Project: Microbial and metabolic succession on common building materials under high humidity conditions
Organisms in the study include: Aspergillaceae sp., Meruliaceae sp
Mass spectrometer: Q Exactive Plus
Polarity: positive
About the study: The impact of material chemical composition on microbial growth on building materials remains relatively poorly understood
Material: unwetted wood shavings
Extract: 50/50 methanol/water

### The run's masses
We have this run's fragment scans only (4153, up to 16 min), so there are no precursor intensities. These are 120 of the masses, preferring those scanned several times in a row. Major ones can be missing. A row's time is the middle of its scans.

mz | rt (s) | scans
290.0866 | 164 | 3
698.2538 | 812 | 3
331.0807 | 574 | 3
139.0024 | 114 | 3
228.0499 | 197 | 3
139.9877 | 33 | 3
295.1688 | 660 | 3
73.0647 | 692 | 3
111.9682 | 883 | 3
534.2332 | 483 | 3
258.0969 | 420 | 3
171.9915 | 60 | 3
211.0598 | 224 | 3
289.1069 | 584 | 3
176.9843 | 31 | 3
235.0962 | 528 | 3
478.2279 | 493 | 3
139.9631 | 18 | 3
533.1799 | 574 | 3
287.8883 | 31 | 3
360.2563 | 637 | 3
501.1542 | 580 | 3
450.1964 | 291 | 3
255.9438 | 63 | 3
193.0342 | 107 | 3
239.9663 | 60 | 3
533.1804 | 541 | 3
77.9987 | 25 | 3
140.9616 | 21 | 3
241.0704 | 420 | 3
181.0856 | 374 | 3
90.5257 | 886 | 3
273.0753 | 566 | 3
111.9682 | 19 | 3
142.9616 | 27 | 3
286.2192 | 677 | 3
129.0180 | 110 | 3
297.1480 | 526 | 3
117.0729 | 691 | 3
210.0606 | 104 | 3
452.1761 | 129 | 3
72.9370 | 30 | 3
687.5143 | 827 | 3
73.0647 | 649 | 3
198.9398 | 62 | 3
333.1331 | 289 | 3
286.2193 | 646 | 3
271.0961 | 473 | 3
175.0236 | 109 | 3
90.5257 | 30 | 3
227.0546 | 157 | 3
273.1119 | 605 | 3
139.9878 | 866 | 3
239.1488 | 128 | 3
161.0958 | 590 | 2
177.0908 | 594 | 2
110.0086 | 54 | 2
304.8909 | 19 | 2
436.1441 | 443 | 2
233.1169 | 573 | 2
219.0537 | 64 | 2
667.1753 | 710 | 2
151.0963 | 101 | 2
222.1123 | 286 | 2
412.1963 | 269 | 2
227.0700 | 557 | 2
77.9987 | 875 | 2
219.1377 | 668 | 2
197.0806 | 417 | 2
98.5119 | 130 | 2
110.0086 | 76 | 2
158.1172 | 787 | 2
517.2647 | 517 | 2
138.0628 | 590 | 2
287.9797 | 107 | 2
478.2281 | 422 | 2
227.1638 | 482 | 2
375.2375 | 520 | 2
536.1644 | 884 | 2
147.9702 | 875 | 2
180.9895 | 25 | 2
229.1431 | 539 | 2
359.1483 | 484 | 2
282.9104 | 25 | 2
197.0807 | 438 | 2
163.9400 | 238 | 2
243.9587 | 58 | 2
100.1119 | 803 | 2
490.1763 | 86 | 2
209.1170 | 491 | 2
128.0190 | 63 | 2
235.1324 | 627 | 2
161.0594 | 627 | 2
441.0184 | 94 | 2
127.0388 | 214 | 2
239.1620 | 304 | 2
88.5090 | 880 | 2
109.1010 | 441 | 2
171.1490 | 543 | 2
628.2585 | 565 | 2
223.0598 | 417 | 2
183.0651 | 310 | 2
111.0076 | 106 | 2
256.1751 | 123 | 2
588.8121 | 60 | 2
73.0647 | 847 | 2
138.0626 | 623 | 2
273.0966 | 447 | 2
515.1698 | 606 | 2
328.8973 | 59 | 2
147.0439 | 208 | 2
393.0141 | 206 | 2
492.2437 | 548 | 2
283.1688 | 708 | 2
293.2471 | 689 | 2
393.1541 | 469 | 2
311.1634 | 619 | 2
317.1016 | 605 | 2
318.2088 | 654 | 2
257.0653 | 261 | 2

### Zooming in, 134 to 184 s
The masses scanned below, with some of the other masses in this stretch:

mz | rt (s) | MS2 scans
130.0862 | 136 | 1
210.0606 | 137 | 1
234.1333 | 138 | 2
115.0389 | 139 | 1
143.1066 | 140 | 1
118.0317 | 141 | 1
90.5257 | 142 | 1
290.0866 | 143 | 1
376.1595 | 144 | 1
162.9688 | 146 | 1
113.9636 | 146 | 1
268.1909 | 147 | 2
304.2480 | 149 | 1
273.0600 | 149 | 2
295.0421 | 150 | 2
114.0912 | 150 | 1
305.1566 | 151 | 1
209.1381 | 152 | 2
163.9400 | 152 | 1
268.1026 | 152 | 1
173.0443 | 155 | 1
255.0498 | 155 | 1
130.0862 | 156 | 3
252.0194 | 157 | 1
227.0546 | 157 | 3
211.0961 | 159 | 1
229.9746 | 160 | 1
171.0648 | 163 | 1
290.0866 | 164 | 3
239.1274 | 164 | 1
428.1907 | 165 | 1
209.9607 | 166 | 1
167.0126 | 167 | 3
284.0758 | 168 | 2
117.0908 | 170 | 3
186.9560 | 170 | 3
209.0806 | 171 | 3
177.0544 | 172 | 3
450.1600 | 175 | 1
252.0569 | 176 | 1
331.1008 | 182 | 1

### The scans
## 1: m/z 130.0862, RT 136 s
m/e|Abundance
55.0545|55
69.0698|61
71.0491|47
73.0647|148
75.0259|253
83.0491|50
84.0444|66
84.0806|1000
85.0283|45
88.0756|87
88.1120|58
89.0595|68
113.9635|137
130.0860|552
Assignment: Likely formula C6H11NO2 ([M+H]+, ion C6H12NO2+). Confidence 0.98.
Peak assignments:
- 55.0545 C4H7+ (C2H5NO2 lost)
- 69.0698 C5H9+ (CH3NO2 lost)
- 71.0491 C4H7O+ (C2H5NO lost)
- 73.0647 C4H9O+ (C2H3NO lost)
- 83.0491 C5H7O+ (CH5NO lost)
- 84.0444 C4H6NO+ (C2H6O lost)
- 84.0806 C5H10N+ (CH2O2 lost)
- 85.0283 C4H5O2+ (C2H7N lost)
- 88.0756 C4H10NO+ (C2H2O lost)
- 89.0595 C4H9O2+ (C2H3N lost)
- 130.0860 C6H12NO2+ precursor

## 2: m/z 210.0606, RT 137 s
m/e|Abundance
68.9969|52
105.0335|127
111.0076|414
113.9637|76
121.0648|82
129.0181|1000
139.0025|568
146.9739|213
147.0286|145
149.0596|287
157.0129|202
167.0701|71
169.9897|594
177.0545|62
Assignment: Tentatively Citric acid, O=C(O)CC(O)(CC(=O)O)C(=O)O (C6H8O7, [M+NH4]+). This scan alone may not settle the call. Confidence 0.60.
Possible structures for C6H8O7 [M+NH4]+ (probability):
- Citric acid, O=C(O)CC(O)(CC(=O)O)C(=O)O 0.60
- 2-(dioxiran-3-ylmethyl)-2-hydroxybutanedioic acid, O=C(O)CC(O)(CC1OO1)C(=O)O 0.06
- 2-[(3R)-3,5,5-trihydroxy-2-oxooxolan-3-yl]acetic acid, O=C(O)CC1(O)CC(O)(O)OC1=O 0.04
- 2-(1-hydroperoxyethenyl)-2-hydroxybutanedioic acid, C=C(OO)C(O)(CC(=O)O)C(=O)O 0.04
- not listed 0.26
Peak assignments:
- 68.9969 C3HO2+
- 111.0076 C5H3O3+
- 129.0181 C5H5O4+
- 147.0286 C5H7O5+ (CH5NO2 lost)
- 157.0129 C6H5O5+ (2 H2O + NH3 lost)

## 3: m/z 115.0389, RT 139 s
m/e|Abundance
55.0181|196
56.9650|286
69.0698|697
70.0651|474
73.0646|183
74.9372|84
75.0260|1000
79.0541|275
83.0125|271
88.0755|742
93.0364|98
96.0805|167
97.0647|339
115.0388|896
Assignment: Losses from the precursor: CH4O to 83.0125, C2H4O2 to 55.0181. By mass alone: 83.0125 C4H3O2+, 55.0181 C3H3O+.

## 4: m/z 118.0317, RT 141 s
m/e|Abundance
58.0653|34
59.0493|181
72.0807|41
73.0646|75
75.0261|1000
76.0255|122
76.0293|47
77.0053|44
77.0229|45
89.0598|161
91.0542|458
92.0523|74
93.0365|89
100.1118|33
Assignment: Reads as aluminium adduct ion (AlC2H7N2O2+). Confidence 0.63.

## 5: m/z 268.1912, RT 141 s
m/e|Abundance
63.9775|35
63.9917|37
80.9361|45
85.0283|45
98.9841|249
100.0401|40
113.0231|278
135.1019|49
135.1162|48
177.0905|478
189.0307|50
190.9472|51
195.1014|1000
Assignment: Composition C15H26NO3+; not identified further. Confidence 0.99.
Peak assignments:
- 85.0283 C4H5O2+
- 113.0231 C5H5O3+
- 135.1019 C6H15O3+
- 135.1162 C10H15+
- 195.1014 C11H15O3+ (C4H11N lost)

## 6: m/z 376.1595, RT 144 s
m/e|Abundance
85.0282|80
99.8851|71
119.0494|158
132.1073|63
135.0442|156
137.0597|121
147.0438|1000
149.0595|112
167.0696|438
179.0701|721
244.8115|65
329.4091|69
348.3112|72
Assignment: Likely formula C16H22O9 ([M+NH4]+, ion C16H26NO9+). Confidence 0.98.
Possible structures for C16H22O9 [M+NH4]+ (probability):
- COc1cc(C2OC3OC(CO)C(O)C(O)C3OC2CO)ccc1O 0.04
- COc1cc(C2OC2CO)ccc1OC1OC(CO)C(O)C(O)C1O (in silico) 0.04
- COc1cc(C2OC3C(OC2CO)OC(CO)C(O)C3O)ccc1O 0.03
- not listed 0.89
Peak assignments:
- 85.0282 C4H5O2+
- 119.0494 C8H7O+
- 135.0442 C8H7O2+
- 137.0597 C8H9O2+
- 147.0438 C9H7O2+
- 149.0595 C9H9O2+
- 167.0696 C9H11O3+
- 179.0701 C10H11O3+

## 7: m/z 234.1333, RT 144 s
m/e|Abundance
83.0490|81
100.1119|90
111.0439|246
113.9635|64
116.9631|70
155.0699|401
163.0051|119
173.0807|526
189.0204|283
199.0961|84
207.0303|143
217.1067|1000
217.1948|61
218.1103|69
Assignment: Tentatively Lactone G (AA-DEG), O=C1CCCCC(=O)OCCOCCO1 (C10H16O5, [M+NH4]+). Confidence 0.53.
Possible structures for C10H16O5 [M+NH4]+ (probability):
- Lactone G (AA-DEG), O=C1CCCCC(=O)OCCOCCO1 0.53
- not listed 0.47
Peak assignments:
- 83.0490 C5H7O+
- 111.0439 C6H7O2+
- 155.0699 C8H11O3+
- 173.0807 C8H13O4+ (C2H7NO lost)
- 199.0961 C10H15O4+ (H2O + NH3 lost)
- 217.1067 C10H17O5+ (NH3 lost)

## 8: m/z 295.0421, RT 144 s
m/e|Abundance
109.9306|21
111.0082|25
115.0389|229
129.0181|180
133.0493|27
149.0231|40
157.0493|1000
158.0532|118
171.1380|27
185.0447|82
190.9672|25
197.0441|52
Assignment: Composition C11H12NaO8+; not identified further. This ion alone may not settle the call. Confidence 0.93.
Peak assignments:
- 115.0389 C5H7O3+
- 129.0181 C5H5O4+
- 157.0493 C7H9O4+
- 185.0447 C8H9O5+
- 197.0441 C9H9O5+ (C2H3NaO3 lost)

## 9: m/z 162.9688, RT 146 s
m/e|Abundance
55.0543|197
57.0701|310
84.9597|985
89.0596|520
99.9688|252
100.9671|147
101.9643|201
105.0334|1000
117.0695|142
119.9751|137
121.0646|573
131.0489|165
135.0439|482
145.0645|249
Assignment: Unassigned.

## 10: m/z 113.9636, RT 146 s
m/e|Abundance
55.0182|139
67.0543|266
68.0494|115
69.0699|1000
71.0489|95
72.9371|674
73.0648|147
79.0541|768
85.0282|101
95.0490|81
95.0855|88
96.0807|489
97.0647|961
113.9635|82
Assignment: Unassigned.

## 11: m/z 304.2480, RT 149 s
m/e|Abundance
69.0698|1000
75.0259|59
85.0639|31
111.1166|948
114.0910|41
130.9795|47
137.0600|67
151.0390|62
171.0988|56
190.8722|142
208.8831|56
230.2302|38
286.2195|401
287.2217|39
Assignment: Tentatively 2,2,4-Trimethyl-1,3-pentadienol diisobutyrate, CC(C)C(=O)OCC(C)(C)C(OC(=O)C(C)C)C(C)C (C16H30O4, [M+NH4]+). Confidence 0.65. Class: Carboxylic acids and derivatives.
Possible structures for C16H30O4 [M+NH4]+ (probability):
- 2,2,4-Trimethyl-1,3-pentadienol diisobutyrate, CC(C)C(=O)OCC(C)(C)C(OC(=O)C(C)C)C(C)C 0.65
- not listed 0.35
Peak assignments:
- 69.0698 C5H9+
- 111.1166 C8H15+
- 137.0600 C8H9O2+

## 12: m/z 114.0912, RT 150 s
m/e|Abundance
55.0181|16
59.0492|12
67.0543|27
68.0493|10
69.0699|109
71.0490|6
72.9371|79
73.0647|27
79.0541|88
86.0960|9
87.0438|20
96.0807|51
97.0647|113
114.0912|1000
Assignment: Composition C6H12NO+; not identified further. Confidence 1.00.
Peak assignments:
- 55.0181 C3H3O+ (C3H9N lost)
- 59.0492 C3H7O+ (C3H5N lost)
- 67.0543 C5H7+ (CH5NO lost)
- 68.0493 C4H6N+ (C2H6O lost)
- 69.0699 C5H9+ (CH3NO lost)
- 71.0490 C4H7O+ (C2H5N lost)
- 73.0647 C4H9O+ (C2H3N lost)
- 79.0541 C6H7+ (H2O + NH3 lost)
- 86.0960 C5H12N+ (CO lost)
- 96.0807 C6H10N+ (H2O lost)
- 97.0647 C6H9O+ (NH3 lost)
- 114.0912 C6H12NO+ precursor

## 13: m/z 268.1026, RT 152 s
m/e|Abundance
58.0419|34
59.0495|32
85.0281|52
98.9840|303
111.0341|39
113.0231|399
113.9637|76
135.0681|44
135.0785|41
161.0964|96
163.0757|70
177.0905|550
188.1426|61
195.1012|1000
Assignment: Composition C9H18NO8+; not identified further. This scan alone may not settle the call. Much of the strong signal is not assigned to this ion.

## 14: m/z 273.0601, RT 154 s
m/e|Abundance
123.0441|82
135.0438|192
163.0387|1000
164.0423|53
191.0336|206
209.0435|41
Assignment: Likely formula C11H12O8 ([M+H]+, ion C11H13O8+). Confidence 0.98. Class: Phenylpropanoic acids.
Possible structures for C11H12O8 [M+H]+ (probability):
- Fukiic acid, O=C(O)C(O)C(O)(Cc1ccc(O)c(O)c1)C(=O)O 0.36
- not listed 0.64
Peak assignments:
- 123.0441 C7H7O2+
- 135.0438 C8H7O2+
- 163.0387 C9H7O3+
- 191.0336 C10H7O4+
- 209.0435 C10H9O5+ (CH2O2 + H2O lost)

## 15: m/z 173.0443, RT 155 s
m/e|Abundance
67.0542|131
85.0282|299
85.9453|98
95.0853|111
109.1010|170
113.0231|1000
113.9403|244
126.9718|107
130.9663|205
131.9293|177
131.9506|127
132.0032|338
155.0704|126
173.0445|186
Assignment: Composition C7H9O5+; not identified further. This scan alone may not settle the call.

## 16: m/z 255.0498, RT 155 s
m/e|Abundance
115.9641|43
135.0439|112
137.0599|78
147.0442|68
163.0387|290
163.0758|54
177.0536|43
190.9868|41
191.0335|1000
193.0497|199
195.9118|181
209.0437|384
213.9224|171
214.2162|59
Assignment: Likely formula C11H10O7 ([M+H]+, ion C11H11O7+). Confidence 0.79.
Peak assignments:
- 135.0439 C8H7O2+
- 137.0599 C8H9O2+
- 147.0442 C9H7O2+
- 163.0387 C9H7O3+ (C2H4O4 lost)
- 177.0536 C10H9O3+ (CH2O4 lost)
- 191.0335 C10H7O4+ (CH2O2 + H2O lost)
- 193.0497 C10H9O4+ (CH2O3 lost)
- 209.0437 C10H9O5+ (CH2O2 lost)

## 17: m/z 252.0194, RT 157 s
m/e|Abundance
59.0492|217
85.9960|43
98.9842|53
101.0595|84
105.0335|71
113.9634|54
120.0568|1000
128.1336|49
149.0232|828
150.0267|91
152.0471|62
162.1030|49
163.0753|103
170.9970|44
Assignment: No confident match or formula.

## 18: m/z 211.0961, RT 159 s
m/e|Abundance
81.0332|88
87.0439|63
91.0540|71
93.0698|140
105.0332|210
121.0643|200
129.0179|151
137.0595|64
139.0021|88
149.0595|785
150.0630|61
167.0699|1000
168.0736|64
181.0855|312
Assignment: Composition C11H15O4+; not identified further. Confidence 1.00.
Peak assignments:
- 81.0332 C5H5O+
- 87.0439 C4H7O2+
- 91.0540 C7H7+
- 93.0698 C7H9+
- 105.0332 C7H5O+
- 121.0643 C8H9O+ (C3H6O3 lost)
- 129.0179 C5H5O4+ (C6H10 lost)
- 137.0595 C8H9O2+ (C3H6O2 lost)
- 149.0595 C9H9O2+ (C2H6O2 lost)
- 167.0699 C9H11O3+ (C2H4O lost)
- 181.0855 C10H13O3+ (CH2O lost)

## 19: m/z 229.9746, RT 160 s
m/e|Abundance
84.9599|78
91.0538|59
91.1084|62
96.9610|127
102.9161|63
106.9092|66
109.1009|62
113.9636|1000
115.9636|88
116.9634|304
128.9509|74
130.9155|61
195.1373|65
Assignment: Likely inorganic or metal-containing ion. Confidence 0.65.

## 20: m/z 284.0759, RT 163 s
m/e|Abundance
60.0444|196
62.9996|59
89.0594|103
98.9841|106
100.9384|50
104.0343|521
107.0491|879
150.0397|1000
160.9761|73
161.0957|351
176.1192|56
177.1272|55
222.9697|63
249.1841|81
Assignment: Ranked ion formulas (unconfirmed): C12H14NO7+, score 0.88. If right, neutral C12H13NO7, [M+H]+. Assuming C12H14NO7+: assigned product ions: 150.0397 C4H8NO5+, 107.0491 C7H7O+, 104.0343 C3H6NO3+, 89.0594 C4H9O2+, 60.0444 C2H6NO+.

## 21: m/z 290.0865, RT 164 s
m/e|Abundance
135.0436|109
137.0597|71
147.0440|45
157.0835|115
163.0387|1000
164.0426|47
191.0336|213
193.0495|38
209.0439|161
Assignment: Composition C11H16NO8+; not identified further. Confidence 1.00.
Peak assignments:
- 135.0436 C8H7O2+
- 137.0597 C8H9O2+
- 147.0440 C9H7O2+
- 163.0387 C9H7O3+
- 191.0336 C10H7O4+
- 209.0439 C10H9O5+

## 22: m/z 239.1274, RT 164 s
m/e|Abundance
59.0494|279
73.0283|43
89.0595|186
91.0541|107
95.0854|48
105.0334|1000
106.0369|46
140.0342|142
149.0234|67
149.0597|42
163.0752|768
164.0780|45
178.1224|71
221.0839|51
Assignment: Likely formula C13H18O4 ([M+H]+, ion C13H19O4+). Confidence 0.97.
Possible structures for C13H18O4 [M+H]+ (probability):
- 2-[2-(2-methoxyethoxy)ethoxy]-1-phenylethanone, COCCOCCOCC(=O)c1ccccc1 0.14
- 1-(2-hydroxypropoxy)propan-2-yl benzoate, CC(O)COCC(C)OC(=O)c1ccccc1 0.09
- not listed 0.77
Peak assignments:
- 59.0494 C3H7O+
- 73.0283 C3H5O2+
- 89.0595 C4H9O2+
- 91.0541 C7H7+
- 95.0854 C7H11+
- 105.0334 C7H5O+
- 149.0597 C9H9O2+ (C4H10O2 lost)
- 163.0752 C10H11O2+ (C3H8O2 lost)

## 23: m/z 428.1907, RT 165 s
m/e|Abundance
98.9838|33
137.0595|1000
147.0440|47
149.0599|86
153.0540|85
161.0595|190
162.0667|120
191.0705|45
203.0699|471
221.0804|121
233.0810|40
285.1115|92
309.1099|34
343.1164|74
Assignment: Likely formula C20H26O9 ([M+NH4]+, ion C20H30NO9+). Confidence 0.99.
Possible structures for C20H26O9 [M+NH4]+ (probability):
- COc1cc(C(O)C(CO)Oc2ccc(C(O)C(O)CO)cc2OC)ccc1O 0.49
- not listed 0.51
Peak assignments:
- 137.0595 C8H9O2+
- 147.0440 C9H7O2+
- 149.0599 C9H9O2+
- 153.0540 C8H9O3+
- 161.0595 C10H9O2+
- 162.0667 C10H10O2+•
- 191.0705 C11H11O3+
- 203.0699 C12H11O3+
- 221.0804 C12H13O4+
- 285.1115 C17H17O4+
- 343.1164 C19H19O6+

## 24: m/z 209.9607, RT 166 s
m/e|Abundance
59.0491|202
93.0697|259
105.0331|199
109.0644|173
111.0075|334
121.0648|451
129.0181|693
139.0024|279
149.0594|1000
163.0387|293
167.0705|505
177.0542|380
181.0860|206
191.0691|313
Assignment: No confident match or formula.

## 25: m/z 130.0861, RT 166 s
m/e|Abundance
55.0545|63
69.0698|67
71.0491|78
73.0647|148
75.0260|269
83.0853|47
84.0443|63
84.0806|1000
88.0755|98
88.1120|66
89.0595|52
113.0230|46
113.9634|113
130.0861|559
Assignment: Likely formula C6H11NO2 ([M+H]+, ion C6H12NO2+). Confidence 0.98.
Peak assignments:
- 55.0545 C4H7+ (C2H5NO2 lost)
- 69.0698 C5H9+ (CH3NO2 lost)
- 71.0491 C4H7O+ (C2H5NO lost)
- 73.0647 C4H9O+ (C2H3NO lost)
- 84.0443 C4H6NO+ (C2H6O lost)
- 84.0806 C5H10N+ (CH2O2 lost)
- 88.0755 C4H10NO+ (C2H2O lost)
- 89.0595 C4H9O2+ (C2H3N lost)
- 130.0861 C6H12NO2+ precursor

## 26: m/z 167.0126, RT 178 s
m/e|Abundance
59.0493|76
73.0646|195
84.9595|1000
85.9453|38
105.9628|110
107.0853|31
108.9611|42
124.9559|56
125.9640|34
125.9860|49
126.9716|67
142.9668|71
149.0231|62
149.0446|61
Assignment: By mass alone: 59.0493 C3H7O+.

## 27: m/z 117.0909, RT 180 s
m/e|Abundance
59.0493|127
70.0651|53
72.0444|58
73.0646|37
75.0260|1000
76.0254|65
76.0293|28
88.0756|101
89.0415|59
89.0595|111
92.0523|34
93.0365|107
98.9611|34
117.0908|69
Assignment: Best ion formula, uncertain: C6H13O2+. This scan alone may not settle the call. Much of the strong signal is not assigned to this ion.

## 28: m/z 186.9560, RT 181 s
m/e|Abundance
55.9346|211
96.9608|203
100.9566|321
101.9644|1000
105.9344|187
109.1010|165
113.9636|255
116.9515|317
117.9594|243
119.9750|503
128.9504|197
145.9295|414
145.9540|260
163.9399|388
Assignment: Likely inorganic or metal-containing ion. Confidence 0.80.

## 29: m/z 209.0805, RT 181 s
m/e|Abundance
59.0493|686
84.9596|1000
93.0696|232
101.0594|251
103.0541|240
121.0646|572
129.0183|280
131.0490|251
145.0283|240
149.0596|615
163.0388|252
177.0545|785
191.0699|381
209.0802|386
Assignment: Composition C11H13O4+; not identified further. Confidence 1.00.
Possible structures for C11H12O4 [M+H]+ (probability):
- Sinapaldehyde, COc1cc(C=CC=O)cc(OC)c1O 0.19
- Methyl ferulate, COC(=O)C=Cc1ccc(O)c(OC)c1 0.06
- not listed 0.75
Peak assignments:
- 59.0493 C3H7O+
- 93.0696 C7H9+
- 101.0594 C5H9O2+
- 103.0541 C8H7+
- 121.0646 C8H9O+ (C3H4O3 lost)
- 129.0183 C5H5O4+ (C6H8 lost)
- 131.0490 C9H7O+ (C2H6O3 lost)
- 145.0283 C9H5O2+
- 149.0596 C9H9O2+ (C2H4O2 lost)
- 163.0388 C9H7O3+ (C2H6O lost)
- 177.0545 C10H9O3+ (CH4O lost)
- 191.0699 C11H11O3+ (H2O lost)
- 209.0802 C11H13O4+ precursor

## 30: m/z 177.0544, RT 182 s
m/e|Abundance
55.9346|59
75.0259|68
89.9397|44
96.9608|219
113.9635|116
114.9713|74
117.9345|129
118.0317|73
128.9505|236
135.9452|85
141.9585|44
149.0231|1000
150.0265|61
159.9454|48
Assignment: Likely Monoethyl phthalate, CCOC(=O)c1ccccc1C(=O)O or a close isomer (C10H10O4, [M+H-H2O]+). Confidence 0.78.
Possible structures for C10H10O4 [M+H-H2O]+ (probability):
- Monoethyl phthalate, CCOC(=O)c1ccccc1C(=O)O 0.26
- not listed 0.74
Peak assignments:
- 149.0231 C8H5O3+ (C2H4 lost)

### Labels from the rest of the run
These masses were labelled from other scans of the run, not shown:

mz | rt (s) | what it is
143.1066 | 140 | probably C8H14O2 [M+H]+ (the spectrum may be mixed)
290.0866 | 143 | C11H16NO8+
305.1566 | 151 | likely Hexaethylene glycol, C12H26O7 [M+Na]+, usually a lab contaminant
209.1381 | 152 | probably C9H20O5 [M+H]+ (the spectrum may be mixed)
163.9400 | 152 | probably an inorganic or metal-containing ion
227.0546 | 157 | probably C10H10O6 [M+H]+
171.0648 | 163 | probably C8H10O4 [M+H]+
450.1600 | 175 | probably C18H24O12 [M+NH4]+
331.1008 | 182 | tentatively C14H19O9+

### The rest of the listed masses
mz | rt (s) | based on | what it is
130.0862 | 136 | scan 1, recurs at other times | probably C6H11NO2 [M+H]+ (perhaps background, or a peak's tail)
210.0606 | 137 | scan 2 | tentatively Citric acid, C6H8O7 [M+NH4]+
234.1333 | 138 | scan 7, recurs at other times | tentatively Lactone G (AA-DEG), C10H16O5 [M+NH4]+, usually a lab contaminant (perhaps background, or a peak's tail)
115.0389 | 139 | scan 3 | unassigned
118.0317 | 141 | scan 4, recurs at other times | probably an aluminium adduct ion (perhaps background, or a peak's tail)
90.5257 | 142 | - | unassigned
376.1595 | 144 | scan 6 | probably C16H22O9 [M+NH4]+
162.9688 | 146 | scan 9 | unassigned
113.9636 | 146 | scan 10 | unassigned
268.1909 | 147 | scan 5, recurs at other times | C15H26NO3+ (perhaps background, or a peak's tail)
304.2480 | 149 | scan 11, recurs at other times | tentatively 2,2,4-Trimethyl-1,3-pentadienol diisobutyrate, C16H30O4 [M+NH4]+, usually a lab contaminant (perhaps background, or a peak's tail)
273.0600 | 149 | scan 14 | probably C11H12O8 [M+H]+
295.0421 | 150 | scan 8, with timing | probably [M+Na]+ of the molecule that gives 273.0600 (C11H12O8)
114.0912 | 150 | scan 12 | C6H12NO+
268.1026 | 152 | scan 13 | probably C9H18NO8+ (the spectrum may be mixed)
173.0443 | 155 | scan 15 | probably C7H9O5+
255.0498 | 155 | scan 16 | probably C11H10O7 [M+H]+
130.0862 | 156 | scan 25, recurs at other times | probably C6H11NO2 [M+H]+ (perhaps background, or a peak's tail)
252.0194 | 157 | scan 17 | unassigned
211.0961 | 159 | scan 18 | C11H15O4+
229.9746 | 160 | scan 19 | probably an inorganic or metal-containing ion
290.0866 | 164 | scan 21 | C11H16NO8+
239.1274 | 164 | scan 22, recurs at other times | probably C13H18O4 [M+H]+ (perhaps background, or a peak's tail)
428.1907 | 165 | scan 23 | probably C20H26O9 [M+NH4]+
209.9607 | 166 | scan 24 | unassigned
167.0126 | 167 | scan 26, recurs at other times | unassigned (perhaps background, or a peak's tail)
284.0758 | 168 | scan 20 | unassigned
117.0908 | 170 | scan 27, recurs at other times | tentatively C6H13O2+ (the spectrum may be mixed) (perhaps background, or a peak's tail)
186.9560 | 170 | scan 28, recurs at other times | probably an inorganic or metal-containing ion (perhaps background, or a peak's tail)
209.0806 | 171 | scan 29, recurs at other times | C11H13O4+ (perhaps background, or a peak's tail)
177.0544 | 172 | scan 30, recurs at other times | likely Monoethyl phthalate or an isomer, C10H10O4 [M+H-H2O]+, usually a lab contaminant (perhaps background, or a peak's tail)
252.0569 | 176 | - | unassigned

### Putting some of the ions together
- At 149 s, 2 masses probably come from one molecule, C11H12O8: 273.0600 [M+H]+ and 295.0421 [M+Na]+.